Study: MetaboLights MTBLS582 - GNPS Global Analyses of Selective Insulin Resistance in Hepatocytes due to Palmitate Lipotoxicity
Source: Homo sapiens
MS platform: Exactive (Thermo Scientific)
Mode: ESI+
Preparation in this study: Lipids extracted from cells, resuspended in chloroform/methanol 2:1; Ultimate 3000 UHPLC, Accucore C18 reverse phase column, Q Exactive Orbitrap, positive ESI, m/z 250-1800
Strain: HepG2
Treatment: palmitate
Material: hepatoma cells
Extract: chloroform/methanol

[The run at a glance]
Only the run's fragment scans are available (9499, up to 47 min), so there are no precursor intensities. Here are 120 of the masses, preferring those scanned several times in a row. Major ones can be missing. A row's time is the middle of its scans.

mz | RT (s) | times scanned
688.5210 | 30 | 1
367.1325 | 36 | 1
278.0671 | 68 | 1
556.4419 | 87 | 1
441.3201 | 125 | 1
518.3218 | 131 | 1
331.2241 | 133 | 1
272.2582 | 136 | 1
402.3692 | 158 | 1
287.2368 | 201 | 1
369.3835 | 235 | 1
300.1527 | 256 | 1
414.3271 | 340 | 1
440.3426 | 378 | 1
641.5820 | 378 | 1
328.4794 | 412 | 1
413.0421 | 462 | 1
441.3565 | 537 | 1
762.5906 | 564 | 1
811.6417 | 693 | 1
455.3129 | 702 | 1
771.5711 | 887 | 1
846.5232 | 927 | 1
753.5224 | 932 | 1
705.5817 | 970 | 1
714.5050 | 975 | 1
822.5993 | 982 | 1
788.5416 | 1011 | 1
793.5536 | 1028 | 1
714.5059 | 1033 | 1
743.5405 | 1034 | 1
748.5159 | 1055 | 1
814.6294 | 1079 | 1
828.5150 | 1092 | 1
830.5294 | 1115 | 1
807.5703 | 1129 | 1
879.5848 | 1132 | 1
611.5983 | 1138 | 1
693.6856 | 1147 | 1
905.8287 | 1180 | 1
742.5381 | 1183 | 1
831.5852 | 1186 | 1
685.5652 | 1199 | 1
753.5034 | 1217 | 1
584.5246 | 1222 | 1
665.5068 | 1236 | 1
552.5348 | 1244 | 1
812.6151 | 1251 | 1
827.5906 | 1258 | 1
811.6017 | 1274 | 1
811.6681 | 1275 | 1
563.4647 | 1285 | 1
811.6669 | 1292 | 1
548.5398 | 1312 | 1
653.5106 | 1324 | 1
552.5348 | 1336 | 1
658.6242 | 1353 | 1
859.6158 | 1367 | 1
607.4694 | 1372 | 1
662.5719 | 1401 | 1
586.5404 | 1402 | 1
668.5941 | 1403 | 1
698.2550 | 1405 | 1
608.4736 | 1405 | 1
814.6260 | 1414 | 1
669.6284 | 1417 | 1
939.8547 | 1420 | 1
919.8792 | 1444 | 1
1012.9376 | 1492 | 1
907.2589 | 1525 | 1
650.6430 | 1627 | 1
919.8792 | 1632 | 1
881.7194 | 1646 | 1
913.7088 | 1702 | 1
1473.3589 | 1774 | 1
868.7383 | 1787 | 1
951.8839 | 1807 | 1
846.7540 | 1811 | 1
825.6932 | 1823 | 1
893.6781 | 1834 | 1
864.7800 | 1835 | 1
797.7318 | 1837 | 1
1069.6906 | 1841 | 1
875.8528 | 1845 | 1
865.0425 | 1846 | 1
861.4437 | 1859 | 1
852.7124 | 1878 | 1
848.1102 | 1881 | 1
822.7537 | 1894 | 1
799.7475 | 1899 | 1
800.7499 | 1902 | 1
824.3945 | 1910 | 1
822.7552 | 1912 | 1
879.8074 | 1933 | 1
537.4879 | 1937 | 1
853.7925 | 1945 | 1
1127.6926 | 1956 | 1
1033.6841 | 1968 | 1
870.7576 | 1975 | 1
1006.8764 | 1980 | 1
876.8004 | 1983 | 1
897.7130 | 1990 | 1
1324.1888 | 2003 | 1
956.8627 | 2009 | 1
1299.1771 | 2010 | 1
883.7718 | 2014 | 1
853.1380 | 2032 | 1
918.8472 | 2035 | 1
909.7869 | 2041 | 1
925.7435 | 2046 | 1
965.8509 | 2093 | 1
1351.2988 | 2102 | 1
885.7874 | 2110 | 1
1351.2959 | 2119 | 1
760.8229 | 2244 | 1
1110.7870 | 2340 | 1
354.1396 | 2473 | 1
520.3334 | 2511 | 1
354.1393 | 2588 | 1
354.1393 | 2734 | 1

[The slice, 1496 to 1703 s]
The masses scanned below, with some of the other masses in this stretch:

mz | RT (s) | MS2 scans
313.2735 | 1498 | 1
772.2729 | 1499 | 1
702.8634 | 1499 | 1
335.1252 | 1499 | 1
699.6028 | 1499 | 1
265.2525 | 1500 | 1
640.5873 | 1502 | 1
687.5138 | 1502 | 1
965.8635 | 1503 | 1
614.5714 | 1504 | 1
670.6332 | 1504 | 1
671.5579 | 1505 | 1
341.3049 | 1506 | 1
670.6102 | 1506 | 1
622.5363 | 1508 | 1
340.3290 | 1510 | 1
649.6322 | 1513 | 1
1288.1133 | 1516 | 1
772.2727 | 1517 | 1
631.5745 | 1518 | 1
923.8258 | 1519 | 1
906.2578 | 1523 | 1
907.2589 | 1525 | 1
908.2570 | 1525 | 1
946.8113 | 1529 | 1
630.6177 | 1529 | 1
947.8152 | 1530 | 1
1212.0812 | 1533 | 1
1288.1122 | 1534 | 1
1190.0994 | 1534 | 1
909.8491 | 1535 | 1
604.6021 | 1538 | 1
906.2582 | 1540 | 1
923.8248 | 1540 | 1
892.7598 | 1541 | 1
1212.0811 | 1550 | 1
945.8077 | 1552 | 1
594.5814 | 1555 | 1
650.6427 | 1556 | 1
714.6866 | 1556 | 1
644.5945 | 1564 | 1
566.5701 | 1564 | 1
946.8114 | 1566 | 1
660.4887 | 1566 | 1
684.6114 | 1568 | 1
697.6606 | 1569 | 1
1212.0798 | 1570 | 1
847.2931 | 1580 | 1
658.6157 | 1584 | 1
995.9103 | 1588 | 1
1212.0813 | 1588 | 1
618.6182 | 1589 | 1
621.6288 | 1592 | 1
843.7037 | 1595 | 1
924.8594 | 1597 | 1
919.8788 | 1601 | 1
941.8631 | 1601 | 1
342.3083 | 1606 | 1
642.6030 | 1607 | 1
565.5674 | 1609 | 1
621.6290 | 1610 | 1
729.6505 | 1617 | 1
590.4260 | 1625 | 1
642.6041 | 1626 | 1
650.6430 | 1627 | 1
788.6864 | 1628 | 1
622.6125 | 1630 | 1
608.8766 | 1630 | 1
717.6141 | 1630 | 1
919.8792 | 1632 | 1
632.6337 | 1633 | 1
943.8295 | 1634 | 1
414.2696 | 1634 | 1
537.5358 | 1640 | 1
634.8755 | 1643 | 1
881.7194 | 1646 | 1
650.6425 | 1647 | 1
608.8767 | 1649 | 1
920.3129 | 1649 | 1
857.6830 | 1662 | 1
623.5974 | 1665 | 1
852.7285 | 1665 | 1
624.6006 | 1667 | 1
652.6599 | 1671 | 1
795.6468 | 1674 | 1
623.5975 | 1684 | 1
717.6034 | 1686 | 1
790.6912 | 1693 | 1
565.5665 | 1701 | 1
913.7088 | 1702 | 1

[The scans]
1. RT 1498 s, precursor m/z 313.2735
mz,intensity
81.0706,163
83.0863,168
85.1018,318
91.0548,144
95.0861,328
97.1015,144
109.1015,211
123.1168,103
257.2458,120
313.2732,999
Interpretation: Likely the lipid MG 16:0 (C19H38O4, [M+H-H2O]+). Confidence 0.80.
Peaks:
  81.0706: C6H9+
  83.0863: C6H11+
  85.1018: C6H13+
  91.0548: C7H7+
  95.0861: C7H11+
  97.1015: C7H13+
  109.1015: C8H13+
  123.1168: C9H15+
  313.2732: C19H37O3+ precursor

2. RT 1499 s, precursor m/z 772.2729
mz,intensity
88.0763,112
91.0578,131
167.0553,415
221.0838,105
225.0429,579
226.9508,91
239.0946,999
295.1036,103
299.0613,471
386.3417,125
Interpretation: Reads as siloxane background ion. Confidence 0.95.

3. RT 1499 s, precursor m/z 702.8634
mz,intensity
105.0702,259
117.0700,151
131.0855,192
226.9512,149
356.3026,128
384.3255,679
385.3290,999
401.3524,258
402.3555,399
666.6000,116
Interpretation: Fragments with one fitting formula: 131.0855 C10H11+, 117.0700 C9H9+, 105.0702 C8H9+. No confident formula. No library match.

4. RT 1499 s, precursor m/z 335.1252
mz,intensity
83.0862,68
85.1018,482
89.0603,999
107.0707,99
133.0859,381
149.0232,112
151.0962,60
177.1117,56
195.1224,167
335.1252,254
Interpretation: Tentatively c1cc(OCC2CO2)ccc1Cc1ccc(OCC2CO2)cc1 or a related isomer (C19H20O4, [M+Na]+). Confidence 0.53. Likely class: Benzene and substituted derivatives. Another ion of the same compound would help confirm this.
Peaks:
  83.0862: C6H11+
  85.1018: C6H13+
  107.0707: C4H11O3+
  149.0232: C8H5O3+
  335.1252: C19H20NaO4+ precursor

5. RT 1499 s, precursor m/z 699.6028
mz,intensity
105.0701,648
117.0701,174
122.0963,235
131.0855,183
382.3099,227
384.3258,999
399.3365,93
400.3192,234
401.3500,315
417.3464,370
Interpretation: Tentative composition C44H79N2O4+. Confidence 0.64.
Chance of each structure for C44H78N2O4 [M+H]+:
  0.15 CCCCCCC(O)CC=CCCCCCCCC(=O)NCc1cccc(CNC(=O)CCCCCCCCCCC(O)CCCCCC)c1 (in silico)
  0.85 none of these
Peaks:
  105.0701: C8H9+
  117.0701: C9H9+
  122.0963: C8H12N+
  131.0855: C10H11+

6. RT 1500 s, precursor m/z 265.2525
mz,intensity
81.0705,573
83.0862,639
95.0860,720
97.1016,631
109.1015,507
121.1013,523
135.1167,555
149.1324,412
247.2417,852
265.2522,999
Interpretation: Composition C18H33O+; not identified further. Confidence 1.00. Likely class: Fatty Acyls.
Peaks:
  81.0705: C6H9+
  83.0862: C6H11+
  95.0860: C7H11+
  97.1016: C7H13+
  109.1015: C8H13+
  121.1013: C9H13+
  135.1167: C10H15+
  149.1324: C11H17+
  265.2522: C18H33O+ precursor

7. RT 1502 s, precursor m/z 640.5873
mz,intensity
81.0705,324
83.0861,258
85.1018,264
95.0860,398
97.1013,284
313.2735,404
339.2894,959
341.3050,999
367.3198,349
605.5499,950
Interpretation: Lipid: DG 36:1 (C39H74O5, [M+NH4]+). Only the total of carbons and double bonds is known.
Peaks:
  81.0705: C6H9+
  83.0861: C6H11+
  85.1018: C6H13+
  95.0860: C7H11+
  97.1013: C7H13+

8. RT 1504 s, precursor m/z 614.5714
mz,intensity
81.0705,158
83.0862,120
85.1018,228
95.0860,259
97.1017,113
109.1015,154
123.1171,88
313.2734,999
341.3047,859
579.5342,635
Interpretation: Lipid: DG 16:0_18:0 (C37H72O5, [M+NH4]+).
Peaks:
  81.0705: C6H9+
  83.0862: C6H11+
  85.1018: C6H13+
  95.0860: C7H11+
  97.1017: C7H13+
  109.1015: C8H13+
  123.1171: C9H15+

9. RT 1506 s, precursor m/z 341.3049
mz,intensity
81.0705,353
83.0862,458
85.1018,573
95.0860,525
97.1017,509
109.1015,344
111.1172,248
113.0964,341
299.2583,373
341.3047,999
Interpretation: Composition C21H41O3+; not identified further. May be an in-source fragment. Confidence 0.98.
Peaks:
  81.0705: C6H9+
  83.0862: C6H11+
  85.1018: C6H13+
  95.0860: C7H11+
  97.1017: C7H13+
  109.1015: C8H13+
  111.1172: C8H15+
  113.0964: C7H13O+
  299.2583: C18H35O3+ (C3H6 lost)
  341.3047: C21H41O3+ precursor

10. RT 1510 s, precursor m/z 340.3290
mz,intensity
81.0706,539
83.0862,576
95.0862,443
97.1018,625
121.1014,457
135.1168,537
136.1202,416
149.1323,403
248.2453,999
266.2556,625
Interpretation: Composition C22H43O2+; not identified further. What was isolated is the M+1 isotope of that ion. Confidence 0.90.

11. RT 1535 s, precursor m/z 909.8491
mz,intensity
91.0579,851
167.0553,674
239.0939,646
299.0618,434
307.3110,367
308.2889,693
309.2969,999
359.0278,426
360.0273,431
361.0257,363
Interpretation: No confident formula. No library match.

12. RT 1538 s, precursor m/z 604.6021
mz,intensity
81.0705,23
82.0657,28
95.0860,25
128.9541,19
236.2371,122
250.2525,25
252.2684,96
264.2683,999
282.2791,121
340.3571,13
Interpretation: Level 3: Cer 18:1;O2/22:0 | C40H79NO3 | [M+H-H2O]+.

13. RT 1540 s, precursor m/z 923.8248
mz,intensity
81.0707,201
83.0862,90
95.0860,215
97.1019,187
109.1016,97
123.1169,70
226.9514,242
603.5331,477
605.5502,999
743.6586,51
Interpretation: Fragments with one fitting formula: 123.1169 C9H15+, 109.1016 C8H13+, 97.1019 C7H13+, 95.0860 C7H11+, 83.0862 C6H11+, 81.0707 C6H9+. No confident formula. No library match.

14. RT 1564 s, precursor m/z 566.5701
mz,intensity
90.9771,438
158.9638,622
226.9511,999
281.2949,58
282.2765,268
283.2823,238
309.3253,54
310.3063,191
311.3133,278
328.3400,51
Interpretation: Tentative composition C36H73N2O2+. What was isolated is the M+1 isotope of that ion.

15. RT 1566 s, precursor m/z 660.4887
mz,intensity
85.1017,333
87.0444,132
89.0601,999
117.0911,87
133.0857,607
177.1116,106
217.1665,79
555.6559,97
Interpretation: Tentatively CCCCCCCCCCOCCOCCOCCOCCOCCOCCOCCOCCOCCOCCOCCO or a related isomer (C32H66O12, [M+NH4]+). Confidence 0.52. Likely class: Organooxygen compounds.
Chance of each structure for C32H66O12 [M+NH4]+:
  0.35 CCCCCCCCCCOCCOCCOCCOCCOCCOCCOCCOCCOCCOCCOCCO
  0.65 none of these
Peaks:
  85.1017: C6H13+
  87.0444: C4H7O2+
  89.0601: C4H9O2+
  117.0911: C6H13O2+
  133.0857: C6H13O3+

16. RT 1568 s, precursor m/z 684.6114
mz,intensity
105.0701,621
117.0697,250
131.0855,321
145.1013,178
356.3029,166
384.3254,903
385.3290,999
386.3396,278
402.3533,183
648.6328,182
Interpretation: Fragments with one fitting formula: 145.1013 C11H13+, 131.0855 C10H11+, 105.0701 C8H9+. No confident formula. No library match.

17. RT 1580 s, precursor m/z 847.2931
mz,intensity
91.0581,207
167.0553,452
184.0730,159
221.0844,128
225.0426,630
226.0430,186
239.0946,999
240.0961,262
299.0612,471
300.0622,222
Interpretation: Reads as siloxane background ion. Confidence 0.95.

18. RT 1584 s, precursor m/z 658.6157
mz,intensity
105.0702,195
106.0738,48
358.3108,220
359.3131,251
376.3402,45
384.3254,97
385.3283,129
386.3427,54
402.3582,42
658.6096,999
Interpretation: Fragments with one fitting formula: 105.0702 C8H9+. No confident formula. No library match.

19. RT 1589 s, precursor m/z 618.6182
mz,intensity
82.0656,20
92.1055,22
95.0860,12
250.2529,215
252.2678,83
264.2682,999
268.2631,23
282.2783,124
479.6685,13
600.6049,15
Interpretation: [M+H-H2O]+ of Cer 18:1;O2/23:0, C41H81NO3 (rule-based lipid annotation).
Peaks:
  250.2529: C17H32N+

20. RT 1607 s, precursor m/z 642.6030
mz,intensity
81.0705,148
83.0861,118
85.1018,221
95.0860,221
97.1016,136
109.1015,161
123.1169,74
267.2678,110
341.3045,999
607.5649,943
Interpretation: Fragments are those of a diacylglycerol. Mass fits DG 18:0_18:0, C39H76O5, as [M+NH4]+.
Peaks:
  81.0705: C6H9+
  83.0861: C6H11+
  85.1018: C6H13+
  95.0860: C7H11+
  97.1016: C7H13+
  109.1015: C8H13+
  123.1169: C9H15+

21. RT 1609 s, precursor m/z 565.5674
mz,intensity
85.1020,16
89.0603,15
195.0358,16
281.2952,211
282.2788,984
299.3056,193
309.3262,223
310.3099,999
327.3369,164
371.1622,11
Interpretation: Composition C36H73N2O2+; not identified further.

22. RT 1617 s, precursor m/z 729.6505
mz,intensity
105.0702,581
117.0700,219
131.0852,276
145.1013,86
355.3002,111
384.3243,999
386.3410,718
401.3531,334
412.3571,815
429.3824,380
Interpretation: Formula candidates: C46H85N2O4+ 0.57. The first would be C46H84N2O4 as [M+H]+. If C46H85N2O4+: fragments: 401.3531 C26H45N2O+, 355.3002 C25H39O+, 145.1013 C11H13+, 131.0852 C10H11+, 117.0700 C9H9+, 105.0702 C8H9+. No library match.

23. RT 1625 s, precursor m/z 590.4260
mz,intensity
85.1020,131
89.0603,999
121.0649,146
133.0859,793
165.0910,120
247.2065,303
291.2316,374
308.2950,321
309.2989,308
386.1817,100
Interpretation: Composition C31H60NO9+; not identified further. Confidence 0.98. Likely class: Phenol ethers.
Peaks:
  85.1020: C6H13+
  121.0649: C8H9O+
  165.0910: C10H13O2+
  247.2065: C17H27O+
  308.2950: C20H38NO+

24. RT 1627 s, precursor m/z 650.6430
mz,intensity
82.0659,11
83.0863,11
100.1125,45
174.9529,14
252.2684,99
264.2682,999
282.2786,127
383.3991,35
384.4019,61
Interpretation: Fragments are those of a ceramide. Mass fits Cer 18:1;O2/24:0, C42H83NO3, as [M+H]+.
Peaks:
  100.1125: C6H14N+

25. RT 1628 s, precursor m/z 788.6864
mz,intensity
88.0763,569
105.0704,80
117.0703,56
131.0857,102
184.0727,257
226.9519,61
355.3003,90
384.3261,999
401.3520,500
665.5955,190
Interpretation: Fragments with one fitting formula: 131.0857 C10H11+, 117.0703 C9H9+, 105.0704 C8H9+, 88.0763 C4H10NO+. No confident formula. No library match.

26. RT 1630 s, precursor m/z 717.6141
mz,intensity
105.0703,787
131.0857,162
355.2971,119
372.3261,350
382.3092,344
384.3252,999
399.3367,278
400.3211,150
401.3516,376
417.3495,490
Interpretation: Formula candidates: C44H81N2O5+ 0.62. If C44H81N2O5+: fragment formulas: 417.3495 C26H45N2O2+, 355.2971 C20H39N2O3+, 131.0857 C10H11+, 105.0703 C8H9+. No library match.

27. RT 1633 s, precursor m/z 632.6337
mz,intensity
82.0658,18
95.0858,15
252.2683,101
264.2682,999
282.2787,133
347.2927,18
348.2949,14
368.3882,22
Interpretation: [M+H-H2O]+ of Cer 18:1;O2/24:0, C42H83NO3 (rule-based lipid annotation).

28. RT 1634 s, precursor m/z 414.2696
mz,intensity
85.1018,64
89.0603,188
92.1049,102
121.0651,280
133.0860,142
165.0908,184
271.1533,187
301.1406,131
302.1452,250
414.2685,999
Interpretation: Formula candidates: C18H40NO9+ 0.52. If C18H40NO9+: assigned product ions: 302.1452 C10H24NO9+, 165.0908 C10H13O2+, 133.0860 C6H13O3+, 121.0651 C8H9O+, 89.0603 C4H9O2+, 85.1018 C6H13+. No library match.

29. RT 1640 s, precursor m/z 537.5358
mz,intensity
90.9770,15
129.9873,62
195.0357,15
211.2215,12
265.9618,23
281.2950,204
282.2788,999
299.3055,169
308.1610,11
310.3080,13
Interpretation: Composition C34H69N2O2+; not identified further.

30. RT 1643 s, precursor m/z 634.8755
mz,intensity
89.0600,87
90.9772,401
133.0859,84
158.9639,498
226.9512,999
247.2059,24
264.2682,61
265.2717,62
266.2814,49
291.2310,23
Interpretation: Reads as salt cluster ion. Confidence 0.80.

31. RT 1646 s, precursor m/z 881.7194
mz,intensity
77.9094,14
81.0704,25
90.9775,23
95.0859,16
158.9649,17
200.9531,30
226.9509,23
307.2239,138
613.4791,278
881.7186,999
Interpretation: Fragments with one fitting formula: 95.0859 C7H11+, 81.0704 C6H9+. No confident formula. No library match.

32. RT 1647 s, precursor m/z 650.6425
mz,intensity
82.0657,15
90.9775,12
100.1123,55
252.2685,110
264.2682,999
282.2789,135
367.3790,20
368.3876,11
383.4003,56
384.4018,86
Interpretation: [M+H]+ of Cer 18:1;O2/24:0, C42H83NO3 (rule-based lipid annotation).
Peaks:
  100.1123: C6H14N+

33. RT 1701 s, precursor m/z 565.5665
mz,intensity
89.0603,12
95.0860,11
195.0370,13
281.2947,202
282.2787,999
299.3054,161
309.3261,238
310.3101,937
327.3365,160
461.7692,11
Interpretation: Composition C36H73N2O2+; not identified further.

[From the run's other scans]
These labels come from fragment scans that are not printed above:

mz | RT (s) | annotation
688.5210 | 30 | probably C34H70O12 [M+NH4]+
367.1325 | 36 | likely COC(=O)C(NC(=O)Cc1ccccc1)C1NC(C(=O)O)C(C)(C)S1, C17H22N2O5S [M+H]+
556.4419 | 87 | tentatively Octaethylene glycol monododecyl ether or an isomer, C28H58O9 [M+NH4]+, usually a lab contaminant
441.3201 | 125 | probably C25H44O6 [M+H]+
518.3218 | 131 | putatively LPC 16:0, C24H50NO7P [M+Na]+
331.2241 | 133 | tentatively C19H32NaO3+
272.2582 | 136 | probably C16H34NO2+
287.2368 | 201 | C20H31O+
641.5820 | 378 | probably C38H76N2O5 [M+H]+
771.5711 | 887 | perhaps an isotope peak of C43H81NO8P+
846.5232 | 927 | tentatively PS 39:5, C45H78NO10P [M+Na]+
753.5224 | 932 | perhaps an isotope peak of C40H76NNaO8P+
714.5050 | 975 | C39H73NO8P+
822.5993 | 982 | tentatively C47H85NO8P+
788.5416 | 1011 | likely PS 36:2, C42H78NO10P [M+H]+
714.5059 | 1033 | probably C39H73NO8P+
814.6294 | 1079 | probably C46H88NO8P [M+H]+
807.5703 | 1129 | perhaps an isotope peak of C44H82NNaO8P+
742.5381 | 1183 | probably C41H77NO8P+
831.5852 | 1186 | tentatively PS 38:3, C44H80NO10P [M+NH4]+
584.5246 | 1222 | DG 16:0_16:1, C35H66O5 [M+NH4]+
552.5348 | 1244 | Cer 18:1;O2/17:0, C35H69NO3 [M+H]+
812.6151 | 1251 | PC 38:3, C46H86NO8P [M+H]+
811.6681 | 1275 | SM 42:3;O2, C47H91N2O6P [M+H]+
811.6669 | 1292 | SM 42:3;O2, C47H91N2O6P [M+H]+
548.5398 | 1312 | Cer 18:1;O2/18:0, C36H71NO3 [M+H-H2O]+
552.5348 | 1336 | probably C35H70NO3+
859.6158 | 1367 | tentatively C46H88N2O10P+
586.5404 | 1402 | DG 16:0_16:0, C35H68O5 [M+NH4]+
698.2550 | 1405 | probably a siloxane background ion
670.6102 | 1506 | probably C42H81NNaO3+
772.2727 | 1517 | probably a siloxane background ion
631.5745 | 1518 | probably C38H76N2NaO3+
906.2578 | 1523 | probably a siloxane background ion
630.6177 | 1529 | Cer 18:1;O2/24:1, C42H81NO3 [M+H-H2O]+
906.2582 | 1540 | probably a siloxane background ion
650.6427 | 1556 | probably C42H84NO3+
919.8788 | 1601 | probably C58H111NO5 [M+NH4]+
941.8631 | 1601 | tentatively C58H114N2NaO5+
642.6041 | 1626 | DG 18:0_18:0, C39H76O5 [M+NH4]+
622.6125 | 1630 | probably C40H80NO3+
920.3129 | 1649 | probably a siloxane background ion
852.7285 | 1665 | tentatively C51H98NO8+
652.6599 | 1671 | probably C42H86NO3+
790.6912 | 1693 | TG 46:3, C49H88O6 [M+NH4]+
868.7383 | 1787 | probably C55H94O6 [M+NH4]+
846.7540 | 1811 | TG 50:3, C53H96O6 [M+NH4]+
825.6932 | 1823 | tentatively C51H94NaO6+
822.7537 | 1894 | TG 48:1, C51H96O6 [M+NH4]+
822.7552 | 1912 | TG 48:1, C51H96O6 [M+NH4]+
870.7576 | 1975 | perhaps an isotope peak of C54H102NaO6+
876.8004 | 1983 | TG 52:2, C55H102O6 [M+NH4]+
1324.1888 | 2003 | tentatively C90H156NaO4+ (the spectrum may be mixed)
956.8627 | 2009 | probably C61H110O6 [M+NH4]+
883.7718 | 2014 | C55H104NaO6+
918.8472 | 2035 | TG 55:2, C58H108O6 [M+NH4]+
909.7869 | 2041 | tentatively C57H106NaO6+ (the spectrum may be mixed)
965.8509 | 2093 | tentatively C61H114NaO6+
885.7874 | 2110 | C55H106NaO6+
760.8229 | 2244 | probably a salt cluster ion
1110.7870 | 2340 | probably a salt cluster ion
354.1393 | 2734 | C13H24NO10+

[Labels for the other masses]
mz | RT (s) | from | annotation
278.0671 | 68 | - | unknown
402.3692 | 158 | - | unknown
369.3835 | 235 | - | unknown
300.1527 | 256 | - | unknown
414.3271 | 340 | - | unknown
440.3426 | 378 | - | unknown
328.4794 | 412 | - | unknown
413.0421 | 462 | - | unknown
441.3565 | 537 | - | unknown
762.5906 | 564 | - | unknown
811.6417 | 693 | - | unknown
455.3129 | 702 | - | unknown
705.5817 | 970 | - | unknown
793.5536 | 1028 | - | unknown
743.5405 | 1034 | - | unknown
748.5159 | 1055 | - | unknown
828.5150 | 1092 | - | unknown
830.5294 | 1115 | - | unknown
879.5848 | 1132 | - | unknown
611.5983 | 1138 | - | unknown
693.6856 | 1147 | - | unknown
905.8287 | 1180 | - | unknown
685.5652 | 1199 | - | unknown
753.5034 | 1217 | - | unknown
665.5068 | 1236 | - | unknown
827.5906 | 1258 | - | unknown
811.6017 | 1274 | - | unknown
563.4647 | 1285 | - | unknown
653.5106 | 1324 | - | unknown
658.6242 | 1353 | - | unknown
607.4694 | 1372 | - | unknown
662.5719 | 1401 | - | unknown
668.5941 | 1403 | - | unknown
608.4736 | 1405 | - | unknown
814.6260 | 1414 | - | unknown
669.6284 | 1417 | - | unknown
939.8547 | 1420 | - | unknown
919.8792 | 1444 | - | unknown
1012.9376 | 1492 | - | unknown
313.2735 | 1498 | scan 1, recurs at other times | likely MG 16:0, C19H38O4 [M+H-H2O]+ (perhaps background, or a peak's tail)
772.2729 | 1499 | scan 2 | probably a siloxane background ion
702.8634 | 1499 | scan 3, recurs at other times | unknown (perhaps background, or a peak's tail)
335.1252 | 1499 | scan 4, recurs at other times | tentatively c1cc(OCC2CO2)ccc1Cc1ccc(OCC2CO2)cc1 or an isomer, C19H20O4 [M+Na]+, usually a lab contaminant (perhaps background, or a peak's tail)
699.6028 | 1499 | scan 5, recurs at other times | tentatively C44H79N2O4+ (perhaps background, or a peak's tail)
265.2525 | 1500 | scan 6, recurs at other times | C18H33O+ (perhaps background, or a peak's tail)
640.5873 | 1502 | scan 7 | DG 36:1, C39H74O5 [M+NH4]+
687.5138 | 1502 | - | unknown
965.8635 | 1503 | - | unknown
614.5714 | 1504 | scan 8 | DG 16:0_18:0, C37H72O5 [M+NH4]+
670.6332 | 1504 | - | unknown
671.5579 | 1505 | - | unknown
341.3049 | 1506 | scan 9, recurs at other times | C21H41O3+ (perhaps background, or a peak's tail)
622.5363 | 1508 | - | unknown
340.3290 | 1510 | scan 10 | perhaps an isotope peak of C22H43O2+
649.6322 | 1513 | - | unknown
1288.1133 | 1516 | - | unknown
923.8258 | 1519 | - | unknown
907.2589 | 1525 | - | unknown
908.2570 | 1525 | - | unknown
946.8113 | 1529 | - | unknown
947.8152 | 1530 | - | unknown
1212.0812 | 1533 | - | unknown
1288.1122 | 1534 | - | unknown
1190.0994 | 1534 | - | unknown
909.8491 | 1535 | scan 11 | unknown
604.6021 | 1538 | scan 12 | Cer 18:1;O2/22:0, C40H79NO3 [M+H-H2O]+
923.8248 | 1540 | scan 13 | unknown
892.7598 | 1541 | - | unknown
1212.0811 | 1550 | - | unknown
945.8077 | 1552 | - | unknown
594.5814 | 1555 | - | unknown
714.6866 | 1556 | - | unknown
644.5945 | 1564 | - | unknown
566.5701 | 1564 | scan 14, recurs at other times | perhaps an isotope peak of C36H73N2O2+ (perhaps background, or a peak's tail)
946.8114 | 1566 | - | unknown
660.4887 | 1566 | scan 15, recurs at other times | tentatively CCCCCCCCCCOCCOCCOCCOCCOCCOCCOCCOCCOCCOCCOCCO or an isomer, C32H66O12 [M+NH4]+, usually a lab contaminant (perhaps background, or a peak's tail)
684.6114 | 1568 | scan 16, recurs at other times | unknown (perhaps background, or a peak's tail)
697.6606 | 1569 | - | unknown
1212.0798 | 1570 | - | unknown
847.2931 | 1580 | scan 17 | probably a siloxane background ion
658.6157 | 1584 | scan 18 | unknown
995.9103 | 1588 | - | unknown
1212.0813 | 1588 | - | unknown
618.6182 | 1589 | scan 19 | Cer 18:1;O2/23:0, C41H81NO3 [M+H-H2O]+
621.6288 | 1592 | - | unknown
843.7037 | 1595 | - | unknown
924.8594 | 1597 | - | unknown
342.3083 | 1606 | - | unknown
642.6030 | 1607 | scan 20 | DG 18:0_18:0, C39H76O5 [M+NH4]+
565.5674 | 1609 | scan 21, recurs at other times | probably C36H73N2O2+ (perhaps background, or a peak's tail)
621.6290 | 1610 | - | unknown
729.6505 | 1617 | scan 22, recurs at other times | unknown (perhaps background, or a peak's tail)
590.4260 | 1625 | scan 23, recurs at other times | C31H60NO9+ (perhaps background, or a peak's tail)
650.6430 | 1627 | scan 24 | Cer 18:1;O2/24:0, C42H83NO3 [M+H]+
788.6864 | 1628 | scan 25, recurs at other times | unknown (perhaps background, or a peak's tail)
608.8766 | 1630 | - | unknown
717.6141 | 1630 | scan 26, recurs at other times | unknown (perhaps background, or a peak's tail)
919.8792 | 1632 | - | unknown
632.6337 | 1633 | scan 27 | Cer 18:1;O2/24:0, C42H83NO3 [M+H-H2O]+
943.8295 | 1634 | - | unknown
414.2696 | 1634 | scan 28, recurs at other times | unknown (perhaps background, or a peak's tail)
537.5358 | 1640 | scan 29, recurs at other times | probably C34H69N2O2+ (perhaps background, or a peak's tail)
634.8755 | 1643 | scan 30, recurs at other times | probably a salt cluster ion (perhaps background, or a peak's tail)
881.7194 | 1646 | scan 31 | unknown
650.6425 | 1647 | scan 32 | Cer 18:1;O2/24:0, C42H83NO3 [M+H]+
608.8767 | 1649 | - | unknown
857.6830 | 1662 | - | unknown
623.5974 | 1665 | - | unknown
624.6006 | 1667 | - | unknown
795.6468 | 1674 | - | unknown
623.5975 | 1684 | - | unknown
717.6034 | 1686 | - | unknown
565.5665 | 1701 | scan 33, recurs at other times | probably C36H73N2O2+ (perhaps background, or a peak's tail)
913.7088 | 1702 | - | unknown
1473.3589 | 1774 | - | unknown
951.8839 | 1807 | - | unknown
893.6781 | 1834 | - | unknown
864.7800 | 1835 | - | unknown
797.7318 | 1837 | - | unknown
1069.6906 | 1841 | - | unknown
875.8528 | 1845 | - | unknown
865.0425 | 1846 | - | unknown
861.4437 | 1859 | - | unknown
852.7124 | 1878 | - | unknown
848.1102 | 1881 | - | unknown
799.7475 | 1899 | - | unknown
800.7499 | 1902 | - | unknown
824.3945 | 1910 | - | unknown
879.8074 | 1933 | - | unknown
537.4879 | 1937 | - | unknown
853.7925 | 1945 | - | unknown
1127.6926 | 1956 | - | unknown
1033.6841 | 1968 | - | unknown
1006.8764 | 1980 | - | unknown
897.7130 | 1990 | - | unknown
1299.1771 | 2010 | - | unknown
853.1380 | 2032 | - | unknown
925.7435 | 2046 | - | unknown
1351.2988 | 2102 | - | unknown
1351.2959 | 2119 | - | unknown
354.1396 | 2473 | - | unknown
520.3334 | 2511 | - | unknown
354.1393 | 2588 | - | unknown